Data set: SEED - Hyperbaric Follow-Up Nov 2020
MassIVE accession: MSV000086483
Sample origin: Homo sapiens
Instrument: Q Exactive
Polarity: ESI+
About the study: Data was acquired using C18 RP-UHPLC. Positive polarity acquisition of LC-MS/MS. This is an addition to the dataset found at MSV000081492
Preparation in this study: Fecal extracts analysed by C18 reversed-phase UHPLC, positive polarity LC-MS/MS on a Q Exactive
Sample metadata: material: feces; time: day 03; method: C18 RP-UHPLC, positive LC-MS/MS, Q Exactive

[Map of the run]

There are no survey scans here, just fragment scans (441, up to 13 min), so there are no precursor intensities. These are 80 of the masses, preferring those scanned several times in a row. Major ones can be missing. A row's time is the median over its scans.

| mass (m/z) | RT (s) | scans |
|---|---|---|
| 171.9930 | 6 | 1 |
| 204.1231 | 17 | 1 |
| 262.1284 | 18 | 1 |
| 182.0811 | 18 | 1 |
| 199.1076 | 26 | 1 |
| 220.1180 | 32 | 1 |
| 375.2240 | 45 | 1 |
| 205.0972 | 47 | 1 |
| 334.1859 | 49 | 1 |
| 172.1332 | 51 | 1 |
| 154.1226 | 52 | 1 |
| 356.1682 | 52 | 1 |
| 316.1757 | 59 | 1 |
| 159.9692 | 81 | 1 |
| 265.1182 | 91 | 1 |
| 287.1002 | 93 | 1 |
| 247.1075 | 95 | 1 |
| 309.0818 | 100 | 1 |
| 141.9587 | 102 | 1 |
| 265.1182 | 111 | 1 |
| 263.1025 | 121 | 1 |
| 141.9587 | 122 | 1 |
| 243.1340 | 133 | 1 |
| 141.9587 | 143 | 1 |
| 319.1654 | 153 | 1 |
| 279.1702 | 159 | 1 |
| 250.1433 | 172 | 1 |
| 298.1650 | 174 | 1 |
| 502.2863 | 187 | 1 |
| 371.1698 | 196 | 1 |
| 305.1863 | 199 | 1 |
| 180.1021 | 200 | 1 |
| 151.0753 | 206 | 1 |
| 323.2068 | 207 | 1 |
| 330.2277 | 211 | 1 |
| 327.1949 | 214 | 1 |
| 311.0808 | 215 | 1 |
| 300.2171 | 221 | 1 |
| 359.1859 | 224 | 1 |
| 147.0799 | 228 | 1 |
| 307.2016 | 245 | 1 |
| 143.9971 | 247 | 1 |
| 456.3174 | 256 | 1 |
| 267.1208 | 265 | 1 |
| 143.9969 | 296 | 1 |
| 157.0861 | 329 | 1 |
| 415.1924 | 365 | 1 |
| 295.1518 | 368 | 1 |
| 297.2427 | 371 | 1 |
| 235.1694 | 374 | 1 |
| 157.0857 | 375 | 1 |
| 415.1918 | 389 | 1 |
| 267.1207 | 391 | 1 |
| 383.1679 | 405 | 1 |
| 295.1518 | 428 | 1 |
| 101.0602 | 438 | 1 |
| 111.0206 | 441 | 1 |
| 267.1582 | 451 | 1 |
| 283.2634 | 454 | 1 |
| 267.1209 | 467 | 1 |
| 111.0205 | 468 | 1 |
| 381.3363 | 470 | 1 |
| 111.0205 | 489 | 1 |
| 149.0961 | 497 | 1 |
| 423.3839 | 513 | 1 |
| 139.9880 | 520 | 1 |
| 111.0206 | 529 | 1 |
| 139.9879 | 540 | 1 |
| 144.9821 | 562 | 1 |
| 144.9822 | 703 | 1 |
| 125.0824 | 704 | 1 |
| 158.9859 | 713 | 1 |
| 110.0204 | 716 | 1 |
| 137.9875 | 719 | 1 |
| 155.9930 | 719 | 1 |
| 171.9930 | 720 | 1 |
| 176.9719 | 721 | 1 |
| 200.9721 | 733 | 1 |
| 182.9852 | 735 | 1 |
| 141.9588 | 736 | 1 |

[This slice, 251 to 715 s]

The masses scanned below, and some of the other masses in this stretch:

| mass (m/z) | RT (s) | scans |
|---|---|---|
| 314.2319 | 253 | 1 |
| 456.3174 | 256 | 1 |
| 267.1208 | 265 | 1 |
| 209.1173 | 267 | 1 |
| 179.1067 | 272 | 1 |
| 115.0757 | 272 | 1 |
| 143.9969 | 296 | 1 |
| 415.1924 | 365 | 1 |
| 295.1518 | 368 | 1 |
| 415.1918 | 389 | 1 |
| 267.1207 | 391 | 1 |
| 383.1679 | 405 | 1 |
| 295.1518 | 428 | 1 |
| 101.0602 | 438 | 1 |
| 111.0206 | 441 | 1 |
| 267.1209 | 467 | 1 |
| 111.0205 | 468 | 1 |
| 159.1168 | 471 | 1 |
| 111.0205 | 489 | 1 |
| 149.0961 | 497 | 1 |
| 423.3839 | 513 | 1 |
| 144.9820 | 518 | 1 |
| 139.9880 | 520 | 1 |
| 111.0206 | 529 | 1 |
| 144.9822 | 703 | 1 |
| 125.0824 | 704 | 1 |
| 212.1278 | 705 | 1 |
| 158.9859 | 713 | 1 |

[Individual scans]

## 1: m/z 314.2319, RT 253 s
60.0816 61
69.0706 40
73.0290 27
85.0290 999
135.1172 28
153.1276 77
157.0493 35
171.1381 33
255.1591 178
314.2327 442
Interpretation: CAR 10:1, C17H32NO4, [M]+ (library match).
Assigned peaks: 60.0816 = C3H10N+; 85.0290 = C4H5O2+; 135.1172 = C10H15+; 153.1276 = C10H17O+; 255.1591 = C14H23O4+ loss of C3H9N; 314.2327 = C17H32NO4+ (precursor)

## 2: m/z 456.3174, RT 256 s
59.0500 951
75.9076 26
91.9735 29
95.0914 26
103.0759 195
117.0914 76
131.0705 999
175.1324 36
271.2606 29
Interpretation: Likely formula C21H42O9 ([M+NH4]+, ion C21H46NO9+). Likely class: Organooxygen compounds.
Assigned peaks: 59.0500 = C3H7O+; 103.0759 = C5H11O2+; 117.0914 = C6H13O2+; 131.0705 = C6H11O3+
Candidates for C21H42O9 [M+NH4]+, with the chance of each: 0.15 CC(O)COC(C)COC(C)COC(C)COC(C)COC(C)COC(C)C(=O)O (in silico); 0.05 CC(O)COC(C)COC(C)COC(C)COC(C)COC(C)COCCC(=O)O; 0.80 not listed

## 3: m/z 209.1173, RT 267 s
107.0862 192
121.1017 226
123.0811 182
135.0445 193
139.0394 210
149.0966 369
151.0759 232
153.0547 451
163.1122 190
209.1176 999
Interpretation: The ion is C12H17O3+.
Assigned peaks: 107.0862 = C8H11+; 121.1017 = C9H13+ loss of C3H4O3; 123.0811 = C8H11O+ loss of C4H6O2; 135.0445 = C8H7O2+ loss of C4H10O; 139.0394 = C7H7O3+ loss of C5H10; 149.0966 = C10H13O+ loss of C2H4O2; 151.0759 = C9H11O2+ loss of C3H6O; 153.0547 = C8H9O3+ loss of C4H8; 163.1122 = C11H15O+ loss of CH2O2; 209.1176 = C12H17O3+ (precursor)

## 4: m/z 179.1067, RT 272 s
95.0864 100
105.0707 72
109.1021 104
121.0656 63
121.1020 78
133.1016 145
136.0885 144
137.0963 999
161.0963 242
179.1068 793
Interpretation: Likely formula C11H14O2 ([M+H]+, ion C11H15O2+). Likely class: Organooxygen compounds.
Assigned peaks: 95.0864 = C7H11+ loss of C4H4O2; 105.0707 = C8H9+ loss of C3H6O2; 109.1021 = C8H13+ loss of C3H2O2; 121.0656 = C8H9O+ loss of C3H6O; 121.1020 = C9H13+ loss of C2H2O2; 133.1016 = C10H13+ loss of CH2O2; 136.0885 = C9H12O+•; 137.0963 = C9H13O+ loss of C2H2O; 161.0963 = C11H13O+ loss of H2O; 179.1068 = C11H15O2+ (precursor)
Candidates for C11H14O2 [M+H]+, with the chance of each: 0.16 3-acetyl-2,4,4-trimethylcyclohexa-2,5-dien-1-one, CC(=O)C1=C(C)C(=O)C=CC1(C)C; 0.10 2,6-dimethyl-6-(2-oxopropyl)cyclohexa-2,4-dien-1-one, CC(=O)CC1(C)C=CC=C(C)C1=O; 0.07 5-acetyl-4,6,6-trimethylcyclohexa-2,4-dien-1-one, CC(=O)C1=C(C)C=CC(=O)C1(C)C; 0.67 not listed

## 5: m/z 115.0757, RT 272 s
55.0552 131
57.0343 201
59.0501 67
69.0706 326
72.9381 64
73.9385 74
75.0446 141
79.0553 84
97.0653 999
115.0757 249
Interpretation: Losses from the precursor: H2O to 97.0653, CH2O2 to 69.0706, C2H4O2 to 55.0552. Fragments with one fitting formula: 97.0653 C6H9O+, 75.0446 C3H7O2+.

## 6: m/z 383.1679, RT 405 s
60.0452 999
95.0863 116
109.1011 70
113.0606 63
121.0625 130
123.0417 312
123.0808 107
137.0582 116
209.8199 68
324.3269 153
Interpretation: Fragments with one fitting formula: 123.0808 C8H11O+, 109.1011 C8H13+.

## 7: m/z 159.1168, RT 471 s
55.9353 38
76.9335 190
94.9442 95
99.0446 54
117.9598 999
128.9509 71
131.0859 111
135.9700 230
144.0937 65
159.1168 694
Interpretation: Best ion formula, uncertain: C12H15+. Possibly formed in the source. Much of the strong signal is not assigned to this ion.

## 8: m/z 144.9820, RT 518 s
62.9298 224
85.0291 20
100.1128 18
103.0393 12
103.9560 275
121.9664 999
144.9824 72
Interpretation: Reads as inorganic or metal-containing ion.

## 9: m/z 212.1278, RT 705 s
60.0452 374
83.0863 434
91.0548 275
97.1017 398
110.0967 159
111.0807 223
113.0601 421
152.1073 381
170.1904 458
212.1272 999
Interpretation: Best ion formula, uncertain: C11H18NO3+. This spectrum alone may not be enough to confirm it.
Assigned peaks: 60.0452 = C2H6NO+; 83.0863 = C6H11+; 91.0548 = C7H7+; 97.1017 = C7H13+; 110.0967 = C7H12N+; 111.0807 = C7H11O+; 113.0601 = C6H9O2+ loss of C5H9NO; 152.1073 = C9H14NO+ loss of C2H4O2; 212.1272 = C11H18NO3+ (precursor)

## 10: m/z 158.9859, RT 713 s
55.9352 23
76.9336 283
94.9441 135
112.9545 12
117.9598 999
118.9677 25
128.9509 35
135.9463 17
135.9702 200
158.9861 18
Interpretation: Reads as inorganic or metal-containing ion.

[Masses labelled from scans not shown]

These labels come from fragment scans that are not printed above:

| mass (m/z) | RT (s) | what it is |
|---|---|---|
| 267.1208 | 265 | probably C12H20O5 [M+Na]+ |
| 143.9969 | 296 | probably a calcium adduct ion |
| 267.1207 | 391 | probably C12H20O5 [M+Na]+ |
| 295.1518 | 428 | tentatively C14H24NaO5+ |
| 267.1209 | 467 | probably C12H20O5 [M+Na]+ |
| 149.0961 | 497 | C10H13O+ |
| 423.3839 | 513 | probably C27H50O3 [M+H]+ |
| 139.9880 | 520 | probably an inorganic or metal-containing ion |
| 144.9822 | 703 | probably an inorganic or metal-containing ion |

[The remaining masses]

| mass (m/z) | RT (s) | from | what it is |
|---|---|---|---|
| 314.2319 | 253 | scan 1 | putatively CAR 10:1, C17H32NO4 [M]+ |
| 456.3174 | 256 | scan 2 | probably C21H42O9 [M+NH4]+ |
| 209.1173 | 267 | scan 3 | C12H17O3+ |
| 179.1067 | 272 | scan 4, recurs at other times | probably C11H14O2 [M+H]+ (perhaps background, or a peak's tail) |
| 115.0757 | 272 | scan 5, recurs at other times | unknown (perhaps background, or a peak's tail) |
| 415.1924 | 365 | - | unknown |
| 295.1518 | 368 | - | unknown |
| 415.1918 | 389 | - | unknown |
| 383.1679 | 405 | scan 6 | unknown |
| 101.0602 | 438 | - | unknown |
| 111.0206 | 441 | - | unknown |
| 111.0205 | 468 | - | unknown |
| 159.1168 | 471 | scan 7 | tentatively C12H15+ (the spectrum may be mixed) |
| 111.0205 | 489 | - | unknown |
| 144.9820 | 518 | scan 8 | probably an inorganic or metal-containing ion |
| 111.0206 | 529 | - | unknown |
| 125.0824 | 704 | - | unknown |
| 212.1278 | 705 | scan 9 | tentatively C11H18NO3+ |
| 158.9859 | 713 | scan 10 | probably an inorganic or metal-containing ion |